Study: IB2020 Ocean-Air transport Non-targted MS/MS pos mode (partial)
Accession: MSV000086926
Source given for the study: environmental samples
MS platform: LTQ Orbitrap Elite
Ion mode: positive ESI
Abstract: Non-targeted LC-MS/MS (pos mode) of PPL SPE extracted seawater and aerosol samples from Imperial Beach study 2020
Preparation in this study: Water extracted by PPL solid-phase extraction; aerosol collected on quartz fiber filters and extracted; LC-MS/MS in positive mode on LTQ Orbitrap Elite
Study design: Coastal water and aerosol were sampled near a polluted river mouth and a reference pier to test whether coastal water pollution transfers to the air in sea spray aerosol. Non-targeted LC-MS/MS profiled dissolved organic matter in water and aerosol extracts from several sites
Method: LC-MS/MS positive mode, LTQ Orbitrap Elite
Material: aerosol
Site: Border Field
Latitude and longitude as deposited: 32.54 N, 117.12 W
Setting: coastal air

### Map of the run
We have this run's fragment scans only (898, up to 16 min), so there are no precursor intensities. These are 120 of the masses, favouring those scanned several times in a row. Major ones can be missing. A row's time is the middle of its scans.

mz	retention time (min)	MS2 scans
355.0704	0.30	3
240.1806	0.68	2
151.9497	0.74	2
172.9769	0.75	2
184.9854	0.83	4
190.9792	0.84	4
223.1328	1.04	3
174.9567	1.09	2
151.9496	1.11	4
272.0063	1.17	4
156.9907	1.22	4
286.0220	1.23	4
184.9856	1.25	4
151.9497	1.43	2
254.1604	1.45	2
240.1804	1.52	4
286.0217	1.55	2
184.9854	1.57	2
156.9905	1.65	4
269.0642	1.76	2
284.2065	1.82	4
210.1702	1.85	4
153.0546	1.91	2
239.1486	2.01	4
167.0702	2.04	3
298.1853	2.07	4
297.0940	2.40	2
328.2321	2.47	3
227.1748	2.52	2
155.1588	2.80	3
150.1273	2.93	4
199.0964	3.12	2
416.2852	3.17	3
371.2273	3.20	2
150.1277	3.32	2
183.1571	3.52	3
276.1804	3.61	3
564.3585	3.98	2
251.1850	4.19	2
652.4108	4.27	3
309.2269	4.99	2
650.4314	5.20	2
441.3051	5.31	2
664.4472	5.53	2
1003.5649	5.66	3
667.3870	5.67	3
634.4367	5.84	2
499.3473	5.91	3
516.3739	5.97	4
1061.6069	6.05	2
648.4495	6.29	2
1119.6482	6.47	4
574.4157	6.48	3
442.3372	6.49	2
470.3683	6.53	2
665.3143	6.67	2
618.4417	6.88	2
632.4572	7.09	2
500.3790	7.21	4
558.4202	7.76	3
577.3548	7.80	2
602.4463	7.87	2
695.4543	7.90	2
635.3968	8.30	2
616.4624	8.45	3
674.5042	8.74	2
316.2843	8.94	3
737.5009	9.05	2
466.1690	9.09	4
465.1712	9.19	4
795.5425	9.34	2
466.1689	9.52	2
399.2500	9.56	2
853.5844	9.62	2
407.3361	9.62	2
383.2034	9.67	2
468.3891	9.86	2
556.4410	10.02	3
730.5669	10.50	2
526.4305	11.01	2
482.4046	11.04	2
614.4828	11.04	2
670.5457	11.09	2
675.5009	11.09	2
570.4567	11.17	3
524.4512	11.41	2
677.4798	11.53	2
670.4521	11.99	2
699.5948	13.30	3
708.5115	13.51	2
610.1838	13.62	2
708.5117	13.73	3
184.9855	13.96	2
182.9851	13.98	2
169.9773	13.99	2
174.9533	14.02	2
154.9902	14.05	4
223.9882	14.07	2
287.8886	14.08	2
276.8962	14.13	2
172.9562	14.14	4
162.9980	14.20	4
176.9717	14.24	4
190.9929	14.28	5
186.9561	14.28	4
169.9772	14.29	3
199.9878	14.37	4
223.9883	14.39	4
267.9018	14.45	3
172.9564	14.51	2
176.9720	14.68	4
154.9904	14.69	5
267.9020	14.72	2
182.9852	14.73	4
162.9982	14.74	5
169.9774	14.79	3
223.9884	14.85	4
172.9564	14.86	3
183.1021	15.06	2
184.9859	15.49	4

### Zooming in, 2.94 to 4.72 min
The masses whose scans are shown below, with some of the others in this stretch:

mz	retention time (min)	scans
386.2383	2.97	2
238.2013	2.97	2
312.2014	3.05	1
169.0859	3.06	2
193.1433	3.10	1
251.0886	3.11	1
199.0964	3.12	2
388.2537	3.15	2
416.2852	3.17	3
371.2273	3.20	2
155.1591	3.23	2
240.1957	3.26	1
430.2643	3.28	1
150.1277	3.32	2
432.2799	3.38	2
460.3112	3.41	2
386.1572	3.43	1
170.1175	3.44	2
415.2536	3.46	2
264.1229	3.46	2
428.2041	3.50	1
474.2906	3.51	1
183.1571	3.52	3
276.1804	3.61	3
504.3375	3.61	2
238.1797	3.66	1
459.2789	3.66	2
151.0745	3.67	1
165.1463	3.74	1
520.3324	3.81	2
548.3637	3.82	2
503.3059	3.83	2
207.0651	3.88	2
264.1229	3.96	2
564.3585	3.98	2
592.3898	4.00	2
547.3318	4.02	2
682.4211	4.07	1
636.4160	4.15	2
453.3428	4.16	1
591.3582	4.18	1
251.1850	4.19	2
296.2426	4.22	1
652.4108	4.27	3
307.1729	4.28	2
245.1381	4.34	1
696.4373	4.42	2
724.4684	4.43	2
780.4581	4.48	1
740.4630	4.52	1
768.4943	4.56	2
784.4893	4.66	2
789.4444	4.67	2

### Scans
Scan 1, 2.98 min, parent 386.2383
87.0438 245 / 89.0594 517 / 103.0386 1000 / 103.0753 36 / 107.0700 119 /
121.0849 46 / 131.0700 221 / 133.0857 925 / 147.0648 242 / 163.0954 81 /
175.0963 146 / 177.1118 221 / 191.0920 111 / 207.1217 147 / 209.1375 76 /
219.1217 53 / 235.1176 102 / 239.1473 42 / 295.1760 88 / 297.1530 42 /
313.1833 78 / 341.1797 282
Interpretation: Likely formula C16H32O9 ([M+NH4]+, ion C16H36NO9+). (p = 0.96).
Possible structures for C16H32O9 [M+NH4]+ (probability): CCOC(=O)COCCOCCOCCOCCOCCOCCO 0.14; none of these 0.86
Annotated peaks: 87.0438 = C4H7O2+; 89.0594 = C4H9O2+; 103.0386 = C4H7O3+; 107.0700 = C4H11O3+; 121.0849 = C5H13O3+; 131.0700 = C6H11O3+; 133.0857 = C6H13O3+; 147.0648 = C6H11O4+; 163.0954 = C7H15O4+; 175.0963 = C8H15O4+; 177.1118 = C8H17O4+; 207.1217 = C9H19O5+; 209.1375 = C9H21O5+; 297.1530 = C12H25O8+ (C4H11NO lost); 341.1797 = C14H29O9+ (C2H7N lost)

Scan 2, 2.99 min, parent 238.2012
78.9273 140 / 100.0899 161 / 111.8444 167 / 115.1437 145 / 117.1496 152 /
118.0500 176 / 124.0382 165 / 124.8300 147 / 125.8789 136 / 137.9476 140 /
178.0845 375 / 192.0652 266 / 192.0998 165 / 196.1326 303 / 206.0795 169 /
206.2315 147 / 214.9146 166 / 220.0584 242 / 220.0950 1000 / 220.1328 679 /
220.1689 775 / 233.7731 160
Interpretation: No annotation.

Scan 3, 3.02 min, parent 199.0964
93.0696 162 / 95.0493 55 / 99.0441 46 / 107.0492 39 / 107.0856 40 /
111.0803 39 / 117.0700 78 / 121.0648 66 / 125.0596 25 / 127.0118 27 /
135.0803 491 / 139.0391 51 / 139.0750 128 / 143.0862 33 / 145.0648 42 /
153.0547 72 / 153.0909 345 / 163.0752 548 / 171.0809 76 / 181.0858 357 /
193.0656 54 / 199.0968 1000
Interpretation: Likely formula C10H14O4 ([M+H]+, ion C10H15O4+). (p = 0.84).
Annotated peaks: 93.0696 = C7H9+; 95.0493 = C6H7O+; 99.0441 = C5H7O2+; 107.0492 = C7H7O+ (C3H8O3 lost); 107.0856 = C8H11+ (C2H4O4 lost); 111.0803 = C7H11O+ (C3H4O3 lost); 117.0700 = C9H9+; 121.0648 = C8H9O+ (C2H6O3 lost); 125.0596 = C7H9O2+ (C3H6O2 lost); 135.0803 = C9H11O+ (CH2O2 + H2O lost); 139.0391 = C7H7O3+ (C3H8O lost); 139.0750 = C8H11O2+ (C2H4O2 lost); 145.0648 = C10H9O+ (3 H2O lost); 153.0547 = C8H9O3+ (C2H6O lost); 153.0909 = C9H13O2+ (CH2O2 lost); 163.0752 = C10H11O2+ (2 H2O lost); 181.0858 = C10H13O3+ (H2O lost); 199.0968 = precursor

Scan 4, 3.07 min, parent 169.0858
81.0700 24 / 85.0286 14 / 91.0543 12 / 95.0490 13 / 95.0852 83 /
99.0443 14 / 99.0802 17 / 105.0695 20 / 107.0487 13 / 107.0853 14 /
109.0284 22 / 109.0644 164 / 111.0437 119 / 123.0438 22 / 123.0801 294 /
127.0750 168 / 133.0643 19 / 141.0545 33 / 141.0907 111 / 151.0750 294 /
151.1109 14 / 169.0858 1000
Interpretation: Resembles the [M+H-H2O]+ spectrum of 3,4-dihydroxyphenylglycol (OCC(O)c1ccc(O)c(O)c1, m/z 153.0546); the precursor differs by +CH4. That gives C9H13O3+. The formula is firmer than the structure.
Annotated peaks: 81.0700 = C6H9+ (C3H4O3 lost); 95.0490 = C6H7O+ (C3H6O2 lost); 95.0852 = C7H11+ (C2H2O3 lost); 99.0802 = C6H11O+ (C3H2O2 lost); 107.0487 = C7H7O+ (C2H6O2 lost); 107.0853 = C8H11+ (CH2O3 lost); 109.0284 = C6H5O2+ (C3H8O lost); 109.0644 = C7H9O+ (C2H4O2 lost); 111.0437 = C6H7O2+ (C3H6O lost); 123.0438 = C7H7O2+ (C2H6O lost); 123.0801 = C8H11O+ (CH2O2 lost); 127.0750 = C7H11O2+ (C2H2O lost); 141.0907 = C8H13O2+ (CO lost); 151.0750 = C9H11O2+ (H2O lost); 169.0858 = precursor

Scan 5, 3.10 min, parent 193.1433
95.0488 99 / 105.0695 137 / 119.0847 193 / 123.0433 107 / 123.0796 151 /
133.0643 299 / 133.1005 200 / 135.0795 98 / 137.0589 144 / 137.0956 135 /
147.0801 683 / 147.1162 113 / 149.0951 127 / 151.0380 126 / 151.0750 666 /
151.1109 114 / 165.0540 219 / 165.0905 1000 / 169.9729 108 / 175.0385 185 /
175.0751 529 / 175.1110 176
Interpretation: No confident match or formula.

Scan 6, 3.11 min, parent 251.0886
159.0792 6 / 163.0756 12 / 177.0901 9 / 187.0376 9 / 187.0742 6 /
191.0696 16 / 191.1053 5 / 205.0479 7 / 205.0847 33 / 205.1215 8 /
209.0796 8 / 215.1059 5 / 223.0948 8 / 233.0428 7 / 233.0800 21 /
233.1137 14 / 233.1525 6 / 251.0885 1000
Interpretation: Ion formula C11H16NaO5+; adduct and structure open. This ion alone may not settle the call.

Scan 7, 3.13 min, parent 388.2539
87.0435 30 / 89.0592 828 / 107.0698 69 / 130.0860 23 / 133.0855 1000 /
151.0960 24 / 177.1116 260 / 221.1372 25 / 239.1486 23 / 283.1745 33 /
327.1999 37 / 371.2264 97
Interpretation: [M+NH4]+ of C16H34O9: Octaethylene glycol, OCCOCCOCCOCCOCCOCCOCCOCCO. (p = 0.90). Likely class: Organooxygen compounds.
Possible structures for C16H34O9 [M+NH4]+ (probability): Octaethylene glycol, OCCOCCOCCOCCOCCOCCOCCOCCO 0.90; none of these 0.10
Annotated peaks: 89.0592 = C4H9O2+ from *CCOCCO; 107.0698 = C4H11O3+ from *OCCOCCO; 133.0855 = C6H13O3+ from *CCOCCOCCO; 177.1116 = C8H17O4+ from *CCOCCOCCOCCO; 371.2264 = C16H35O9+ (NH3 lost)

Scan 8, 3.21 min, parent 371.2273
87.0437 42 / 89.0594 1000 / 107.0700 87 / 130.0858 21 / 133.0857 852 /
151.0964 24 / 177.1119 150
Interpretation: Comes out with scan 7, and the two masses fit one molecule, C16H34O9, as [M+NH4]+ there and [M+H]+ here. So this ion is probably C16H35O9+.
Annotated peaks: 87.0437 = C4H7O2+; 89.0594 = C4H9O2+; 107.0700 = C4H11O3+; 133.0857 = C6H13O3+; 177.1119 = C8H17O4+

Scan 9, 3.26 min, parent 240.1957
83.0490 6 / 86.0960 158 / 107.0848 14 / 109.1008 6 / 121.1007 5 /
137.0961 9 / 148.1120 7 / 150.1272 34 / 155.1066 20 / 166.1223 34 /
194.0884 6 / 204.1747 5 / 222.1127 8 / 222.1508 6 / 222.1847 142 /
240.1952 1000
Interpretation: Likely formula C14H25NO2 ([M+H]+, ion C14H26NO2+). (p = 0.85).
Annotated peaks: 86.0960 = C5H12N+; 107.0848 = C8H11+; 137.0961 = C9H13O+; 150.1272 = C10H16N+ (C4H10O2 lost); 155.1066 = C9H15O2+ (C5H11N lost); 166.1223 = C10H16NO+ (C4H10O lost); 222.1847 = C14H24NO+ (H2O lost); 240.1952 = precursor

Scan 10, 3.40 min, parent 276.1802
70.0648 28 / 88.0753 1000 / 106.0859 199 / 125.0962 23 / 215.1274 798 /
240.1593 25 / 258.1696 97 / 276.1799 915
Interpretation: Likely formula C13H25NO5 ([M+H]+, ion C13H26NO5+). (p = 1.00).
Possible structures for C13H25NO5 [M+H]+ (probability): O=C(O)CCCCCCCC(=O)OCCNCCO (in silico) 0.20; none of these 0.80
Annotated peaks: 88.0753 = C4H10NO+; 106.0859 = C4H12NO2+; 215.1274 = C11H19O4+ (C2H7NO lost); 258.1696 = C13H24NO4+ (H2O lost); 276.1799 = precursor

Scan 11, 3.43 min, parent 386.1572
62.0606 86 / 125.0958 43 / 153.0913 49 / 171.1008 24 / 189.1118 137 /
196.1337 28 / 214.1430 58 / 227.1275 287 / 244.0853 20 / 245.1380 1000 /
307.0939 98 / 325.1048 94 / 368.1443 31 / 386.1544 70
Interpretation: Ion formula probably C14H29NO9P+. (p = 0.80).
Annotated peaks: 62.0606 = C2H8NO+; 125.0958 = C8H13O+; 153.0913 = C9H13O2+; 189.1118 = C9H17O4+; 214.1430 = C11H20NO3+; 227.1275 = C12H19O4+; 245.1380 = C12H21O5+; 307.0939 = C12H20O7P+; 325.1048 = C12H22O8P+ (C2H7NO lost); 386.1544 = precursor

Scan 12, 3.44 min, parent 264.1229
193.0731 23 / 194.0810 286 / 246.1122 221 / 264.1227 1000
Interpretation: Likely formula C14H17NO4 ([M+H]+, ion C14H18NO4+). (p = 0.91).
Possible structures for C14H17NO4 [M+H]+ (probability): N-(7-acetyl-2,3-dihydro-1,4-benzodioxin-6-yl)butanamide, CCCC(=O)Nc1cc2c(cc1C(C)=O)OCCO2 0.11; none of these 0.89
Annotated peaks: 194.0810 = C10H12NO3+ (C4H6O lost); 246.1122 = C14H16NO3+ (H2O lost); 264.1227 = precursor

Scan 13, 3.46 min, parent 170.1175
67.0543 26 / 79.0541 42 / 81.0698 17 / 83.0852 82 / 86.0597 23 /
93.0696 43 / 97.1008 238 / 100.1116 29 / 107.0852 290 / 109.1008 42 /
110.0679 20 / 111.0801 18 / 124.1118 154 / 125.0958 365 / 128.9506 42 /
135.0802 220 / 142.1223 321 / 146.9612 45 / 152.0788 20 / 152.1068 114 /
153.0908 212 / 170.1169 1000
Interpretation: Ion formula C9H16NO2+; adduct and structure open. (p = 1.00).
Annotated peaks: 67.0543 = C5H7+; 79.0541 = C6H7+ (C3H9NO2 lost); 81.0698 = C6H9+ (C3H7NO2 lost); 83.0852 = C6H11+ (C3H5NO2 lost); 86.0597 = C4H8NO+ (C5H8O lost); 93.0696 = C7H9+ (C2H7NO2 lost); 97.1008 = C7H13+ (C2H3NO2 lost); 100.1116 = C6H14N+ (C3H2O2 lost); 107.0852 = C8H11+ (CH5NO2 lost); 109.1008 = C8H13+ (CH3NO2 lost); 111.0801 = C7H11O+ (C2H5NO lost); 124.1118 = C8H14N+ (CH2O2 lost); 125.0958 = C8H13O+ (CH3NO lost); 135.0802 = C9H11O+ (H2O + NH3 lost); 142.1223 = C8H16NO+ (CO lost); 152.1068 = C9H14NO+ (H2O lost); 153.0908 = C9H13O2+ (NH3 lost); 170.1169 = precursor

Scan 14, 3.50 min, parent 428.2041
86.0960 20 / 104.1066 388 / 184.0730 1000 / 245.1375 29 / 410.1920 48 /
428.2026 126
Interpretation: Probably LPC 9:1;O2, C17H34NO9P, as [M+H]+. (p = 0.76).
Annotated peaks: 104.1066 = C5H14NO+; 184.0730 = C5H15NO4P+; 410.1920 = C17H33NO8P+ (H2O lost); 428.2026 = precursor

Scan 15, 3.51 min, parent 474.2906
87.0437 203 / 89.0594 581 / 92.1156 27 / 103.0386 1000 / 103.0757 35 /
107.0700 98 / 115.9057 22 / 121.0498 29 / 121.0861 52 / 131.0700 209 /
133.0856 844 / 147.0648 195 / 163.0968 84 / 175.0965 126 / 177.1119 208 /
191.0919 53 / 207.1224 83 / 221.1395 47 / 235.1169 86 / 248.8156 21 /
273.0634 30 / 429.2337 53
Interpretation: Likely formula C20H40O11 ([M+NH4]+, ion C20H44NO11+). (p = 0.98).
Possible structures for C20H40O11 [M+NH4]+ (probability): CCOC(=O)COCCOCCOCCOCCOCCOCCOCCOCCO (in silico) 0.19; none of these 0.81
Annotated peaks: 87.0437 = C4H7O2+; 89.0594 = C4H9O2+; 103.0386 = C4H7O3+; 107.0700 = C4H11O3+; 121.0861 = C5H13O3+; 131.0700 = C6H11O3+; 133.0856 = C6H13O3+; 147.0648 = C6H11O4+; 163.0968 = C7H15O4+; 175.0965 = C8H15O4+; 177.1119 = C8H17O4+; 191.0919 = C8H15O5+; 207.1224 = C9H19O5+; 235.1169 = C10H19O6+

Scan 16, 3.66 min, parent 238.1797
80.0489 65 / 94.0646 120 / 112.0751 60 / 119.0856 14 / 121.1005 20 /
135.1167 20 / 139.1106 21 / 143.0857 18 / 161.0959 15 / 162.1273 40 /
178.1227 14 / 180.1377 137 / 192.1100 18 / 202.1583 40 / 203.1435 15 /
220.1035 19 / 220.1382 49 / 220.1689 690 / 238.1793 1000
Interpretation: Ion formula C14H24NO2+; adduct and structure open. (p = 0.92).
Annotated peaks: 80.0489 = C5H6N+; 94.0646 = C6H8N+; 112.0751 = C6H10NO+; 162.1273 = C11H16N+ (C3H8O2 lost); 180.1377 = C11H18NO+ (C3H6O lost); 202.1583 = C14H20N+ (2 H2O lost); 220.1689 = C14H22NO+ (H2O lost); 238.1793 = precursor

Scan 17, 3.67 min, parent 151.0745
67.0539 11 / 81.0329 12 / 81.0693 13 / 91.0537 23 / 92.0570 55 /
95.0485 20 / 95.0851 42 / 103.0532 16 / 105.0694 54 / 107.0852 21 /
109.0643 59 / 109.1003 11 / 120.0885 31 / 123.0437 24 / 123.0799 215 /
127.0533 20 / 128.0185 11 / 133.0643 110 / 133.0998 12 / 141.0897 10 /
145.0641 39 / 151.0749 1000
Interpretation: Ion formula C9H11O2+; adduct and structure open. (p = 1.00).
Annotated peaks: 67.0539 = C5H7+ (C4H4O2 lost); 81.0329 = C5H5O+ (C4H6O lost); 81.0693 = C6H9+ (C3H2O2 lost); 91.0537 = C7H7+ (C2H4O2 lost); 95.0485 = C6H7O+ (C3H4O lost); 95.0851 = C7H11+ (C2O2 lost); 103.0532 = C8H7+ (CH4O2 lost); 105.0694 = C8H9+ (CH2O2 lost); 107.0852 = C8H11+ (CO2 lost); 109.0643 = C7H9O+ (C2H2O lost); 123.0437 = C7H7O2+ (C2H4 lost); 123.0799 = C8H11O+ (CO lost); 133.0643 = C9H9O+ (H2O lost); 151.0749 = precursor

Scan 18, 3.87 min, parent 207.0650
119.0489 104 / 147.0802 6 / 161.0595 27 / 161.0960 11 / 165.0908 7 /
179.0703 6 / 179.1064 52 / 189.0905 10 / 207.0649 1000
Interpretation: Ion formula C11H11O4+; adduct and structure open. (p = 1.00).
Annotated peaks: 119.0489 = C8H7O+ (C3H4O3 lost); 161.0595 = C10H9O2+ (CH2O2 lost); 179.0703 = C10H11O3+ (CO lost); 207.0649 = precursor

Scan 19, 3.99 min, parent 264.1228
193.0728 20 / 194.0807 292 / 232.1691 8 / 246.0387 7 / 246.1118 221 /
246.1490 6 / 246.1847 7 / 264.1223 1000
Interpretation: Likely formula C14H17NO4 ([M+H]+, ion C14H18NO4+). (p = 0.91).
Possible structures for C14H17NO4 [M+H]+ (probability): N-(7-acetyl-2,3-dihydro-1,4-benzodioxin-6-yl)butanamide, CCCC(=O)Nc1cc2c(cc1C(C)=O)OCCO2 0.11; none of these 0.89
Annotated peaks: 194.0807 = C10H12NO3+ (C4H6O lost); 246.1118 = C14H16NO3+ (H2O lost); 264.1223 = precursor

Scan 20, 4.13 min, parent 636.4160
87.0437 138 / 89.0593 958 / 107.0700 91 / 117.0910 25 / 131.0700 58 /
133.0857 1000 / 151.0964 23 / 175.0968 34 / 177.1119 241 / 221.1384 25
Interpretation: Likely formula C28H58O14 ([M+NH4]+, ion C28H62NO14+). (p = 0.94). Likely class: Organooxygen compounds.
Possible structures for C28H58O14 [M+NH4]+ (probability): CCOCCOCCOCCOCCOCCOCCOCCOCCOCCOCCOCCOCCOCCO 0.19; OCCOCCOCCOCCOCCOCCOCCCCOCCOCCOCCOCCOCCOCCO (in silico) 0.13; none of these 0.68
Annotated peaks: 87.0437 = C4H7O2+; 89.0593 = C4H9O2+; 107.0700 = C4H11O3+; 131.0700 = C6H11O3+; 133.0857 = C6H13O3+; 177.1119 = C8H17O4+

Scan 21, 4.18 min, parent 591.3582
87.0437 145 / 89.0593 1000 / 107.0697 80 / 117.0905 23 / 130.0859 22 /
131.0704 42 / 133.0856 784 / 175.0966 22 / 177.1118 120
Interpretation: [M+H]+ of C26H54O14. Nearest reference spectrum HO-PEG13-OH, OCCOCCOCCOCCOCCOCCOCCOCCOCCOCCOCCOCCOCCO; the fit is partial, so an isomer is as likely.
Annotated peaks: 87.0437 = C4H7O2+; 89.0593 = C4H9O2+; 117.0905 = C6H13O2+; 131.0704 = C6H11O3+; 133.0856 = C6H13O3+; 175.0966 = C8H15O4+; 177.1118 = C8H17O4+

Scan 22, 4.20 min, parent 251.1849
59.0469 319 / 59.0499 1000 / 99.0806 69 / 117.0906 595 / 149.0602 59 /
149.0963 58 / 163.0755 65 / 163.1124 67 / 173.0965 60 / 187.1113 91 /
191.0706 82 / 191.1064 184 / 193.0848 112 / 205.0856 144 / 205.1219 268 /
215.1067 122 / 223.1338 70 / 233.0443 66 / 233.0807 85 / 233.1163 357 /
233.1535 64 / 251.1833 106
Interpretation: Likely formula C12H26O5 ([M+H]+, ion C12H27O5+). (p = 0.94).
Possible structures for C12H26O5 [M+H]+ (probability): Tetrapropylene glycol, CC(O)COC(C)COC(C)COC(C)CO 0.20; CC(O)COCC(C)OC(C)COCC(C)O 0.05; CC(O)COC(C)COCC(C)OCC(C)O 0.04; 1-[2-[2-(2-hydroxypropoxy)propoxy]propoxy]propan-2-ol, CC(O)COCC(C)OCC(C)OCC(C)O 0.04; none of these 0.67
Annotated peaks: 59.0499 = C3H7O+; 99.0806 = C6H11O+; 117.0906 = C6H13O2+; 149.0963 = C10H13O+; 251.1833 = precursor

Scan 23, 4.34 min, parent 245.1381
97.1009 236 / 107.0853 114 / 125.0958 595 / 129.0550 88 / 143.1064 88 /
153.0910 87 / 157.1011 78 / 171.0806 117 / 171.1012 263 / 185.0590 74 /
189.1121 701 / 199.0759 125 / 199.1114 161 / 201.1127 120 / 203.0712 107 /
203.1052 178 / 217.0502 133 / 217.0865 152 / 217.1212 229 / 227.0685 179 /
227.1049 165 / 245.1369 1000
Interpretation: Ion formula probably C12H21O5+. May be an in-source fragment. (p = 0.70).
Annotated peaks: 97.1009 = C7H13+; 107.0853 = C8H11+; 125.0958 = C8H13O+; 129.0550 = C6H9O3+; 143.1064 = C8H15O2+; 153.0910 = C9H13O2+ (C3H8O3 lost); 171.1012 = C9H15O3+ (C3H6O2 lost); 189.1121 = C9H17O4+ (C3H4O lost); 201.1127 = C10H17O4+ (C2H4O lost); 245.1369 = precursor

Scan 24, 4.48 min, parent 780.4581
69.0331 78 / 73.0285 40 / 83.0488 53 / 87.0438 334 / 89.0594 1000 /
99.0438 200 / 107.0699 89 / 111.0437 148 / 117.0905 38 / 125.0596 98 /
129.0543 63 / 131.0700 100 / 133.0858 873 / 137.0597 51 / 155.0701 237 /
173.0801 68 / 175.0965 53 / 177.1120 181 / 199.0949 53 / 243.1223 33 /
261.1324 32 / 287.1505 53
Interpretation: By mass alone: 155.0701 C8H11O3+, 137.0597 C8H9O2+, 133.0858 C6H13O3+, 131.0700 C6H11O3+, 129.0543 C6H9O3+, 125.0596 C7H9O2+, 111.0437 C6H7O2+, 107.0699 C4H11O3+, 99.0438 C5H7O2+, 89.0594 C4H9O2+, 87.0438 C4H7O2+, 83.0488 C5H7O+, 69.0331 C4H5O+.

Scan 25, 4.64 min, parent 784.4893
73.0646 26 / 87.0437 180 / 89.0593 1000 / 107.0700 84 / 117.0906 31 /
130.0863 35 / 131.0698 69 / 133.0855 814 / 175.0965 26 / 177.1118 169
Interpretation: [M+NH4]+ of C34H70O18, probably HO-PEG17-OH, OCCOCCOCCOCCOCCOCCOCCOCCOCCOCCOCCOCCOCCOCCOCCOCCOCCO. (p = 0.87). Likely class: Organooxygen compounds.
Possible structures for C34H70O18 [M+NH4]+ (probability): HO-PEG17-OH, OCCOCCOCCOCCOCCOCCOCCOCCOCCOCCOCCOCCOCCOCCOCCOCCOCCO 0.87; none of these 0.13
Annotated peaks: 87.0437 = C4H7O2+; 89.0593 = C4H9O2+ from *CCOCCO; 107.0700 = C4H11O3+ from *OCCOCCO; 131.0698 = C6H11O3+; 133.0855 = C6H13O3+ from *CCOCCOCCO; 177.1118 = C8H17O4+ from *CCOCCOCCOCCO

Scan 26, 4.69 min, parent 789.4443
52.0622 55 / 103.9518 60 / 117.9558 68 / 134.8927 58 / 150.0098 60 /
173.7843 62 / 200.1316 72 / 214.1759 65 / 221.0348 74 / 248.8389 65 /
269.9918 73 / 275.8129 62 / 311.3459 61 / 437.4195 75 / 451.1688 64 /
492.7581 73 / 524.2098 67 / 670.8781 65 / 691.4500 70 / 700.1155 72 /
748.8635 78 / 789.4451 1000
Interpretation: Comes out with scan 25, and together they fit one molecule, C34H70O18, as [M+NH4]+ there and [M+Na]+ here. The ion is then C34H70NaO18+.

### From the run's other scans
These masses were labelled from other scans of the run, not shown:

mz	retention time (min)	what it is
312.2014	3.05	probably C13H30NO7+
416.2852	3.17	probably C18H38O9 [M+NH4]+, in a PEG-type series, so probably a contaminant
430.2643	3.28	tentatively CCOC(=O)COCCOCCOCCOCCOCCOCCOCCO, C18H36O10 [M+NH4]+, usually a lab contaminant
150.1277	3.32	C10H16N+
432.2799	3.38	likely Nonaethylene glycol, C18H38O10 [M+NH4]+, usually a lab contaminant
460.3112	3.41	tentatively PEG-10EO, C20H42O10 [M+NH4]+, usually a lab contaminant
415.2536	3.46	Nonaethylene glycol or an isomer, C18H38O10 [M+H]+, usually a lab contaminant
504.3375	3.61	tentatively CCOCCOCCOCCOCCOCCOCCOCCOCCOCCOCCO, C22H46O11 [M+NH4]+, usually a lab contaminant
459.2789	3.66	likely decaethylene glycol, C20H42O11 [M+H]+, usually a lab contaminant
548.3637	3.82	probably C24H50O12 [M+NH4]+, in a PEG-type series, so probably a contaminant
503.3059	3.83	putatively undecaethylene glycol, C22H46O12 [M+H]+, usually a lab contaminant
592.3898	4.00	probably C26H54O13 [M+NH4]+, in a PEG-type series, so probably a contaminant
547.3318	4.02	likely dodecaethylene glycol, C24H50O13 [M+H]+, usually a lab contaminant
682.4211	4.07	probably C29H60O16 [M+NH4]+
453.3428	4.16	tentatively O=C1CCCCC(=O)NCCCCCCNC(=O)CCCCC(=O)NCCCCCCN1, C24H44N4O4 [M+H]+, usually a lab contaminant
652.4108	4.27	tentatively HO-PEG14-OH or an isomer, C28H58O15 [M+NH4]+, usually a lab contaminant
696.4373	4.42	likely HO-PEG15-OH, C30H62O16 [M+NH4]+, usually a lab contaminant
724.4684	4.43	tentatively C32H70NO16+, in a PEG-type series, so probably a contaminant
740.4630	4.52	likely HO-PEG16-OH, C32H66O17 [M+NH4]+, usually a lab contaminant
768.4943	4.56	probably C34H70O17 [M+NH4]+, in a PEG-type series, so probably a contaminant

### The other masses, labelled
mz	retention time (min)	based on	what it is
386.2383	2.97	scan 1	probably C16H32O9 [M+NH4]+
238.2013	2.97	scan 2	unlabelled
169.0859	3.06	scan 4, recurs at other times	C9H13O3+ (perhaps background, or a peak's tail)
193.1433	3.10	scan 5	unlabelled
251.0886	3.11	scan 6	probably C11H16NaO5+
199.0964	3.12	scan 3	probably C10H14O4 [M+H]+
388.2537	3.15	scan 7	Octaethylene glycol, C16H34O9 [M+NH4]+, usually a lab contaminant
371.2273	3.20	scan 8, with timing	probably [M+H]+ of the molecule that gives 388.2537 (Octaethylene glycol), usually a lab contaminant
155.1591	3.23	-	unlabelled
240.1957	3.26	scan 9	probably C14H25NO2 [M+H]+
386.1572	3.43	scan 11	tentatively C14H29NO9P+
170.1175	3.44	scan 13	C9H16NO2+
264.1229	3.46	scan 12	probably C14H17NO4 [M+H]+
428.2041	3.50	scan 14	likely LPC 9:1;O2, C17H34NO9P [M+H]+
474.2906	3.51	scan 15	probably C20H40O11 [M+NH4]+
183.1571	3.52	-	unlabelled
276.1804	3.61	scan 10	probably C13H25NO5 [M+H]+
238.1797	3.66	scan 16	C14H24NO2+
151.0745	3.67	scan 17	C9H11O2+
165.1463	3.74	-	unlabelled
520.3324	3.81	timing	probably [M+NH4]+ of the molecule that gives 503.3059 (putatively undecaethylene glycol), usually a lab contaminant
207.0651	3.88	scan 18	C11H11O4+
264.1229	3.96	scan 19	probably C14H17NO4 [M+H]+
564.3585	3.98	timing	probably [M+NH4]+ of the molecule that gives 547.3318 (likely dodecaethylene glycol), usually a lab contaminant
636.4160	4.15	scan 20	probably C28H58O14 [M+NH4]+, in a PEG-type series, so probably a contaminant
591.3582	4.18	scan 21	tentatively HO-PEG13-OH or an isomer, C26H54O14 [M+H]+, usually a lab contaminant
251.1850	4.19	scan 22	probably C12H26O5 [M+H]+
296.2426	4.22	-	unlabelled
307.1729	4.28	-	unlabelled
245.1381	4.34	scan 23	tentatively C12H21O5+
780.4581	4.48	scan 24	unlabelled
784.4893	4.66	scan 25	likely HO-PEG17-OH, C34H70O18 [M+NH4]+, usually a lab contaminant
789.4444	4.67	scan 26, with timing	probably [M+Na]+ of the molecule that gives 784.4893 (likely HO-PEG17-OH), usually a lab contaminant

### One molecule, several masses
- At 3.15 min, 2 masses probably come from one molecule, Octaethylene glycol (C16H34O9), usually a lab contaminant: 388.2537 [M+NH4]+ and 371.2273 [M+H]+.
- At 3.83 min, 2 masses probably come from one molecule, putatively undecaethylene glycol (C22H46O12), usually a lab contaminant: 503.3059 [M+H]+ and 520.3324 [M+NH4]+.
- At 4.02 min, 2 masses probably come from one molecule, likely dodecaethylene glycol (C24H50O13), usually a lab contaminant: 547.3318 [M+H]+ and 564.3585 [M+NH4]+.
- At 4.66 min, 2 masses probably come from one molecule, likely HO-PEG17-OH (C34H70O18), usually a lab contaminant: 784.4893 [M+NH4]+ and 789.4444 [M+Na]+.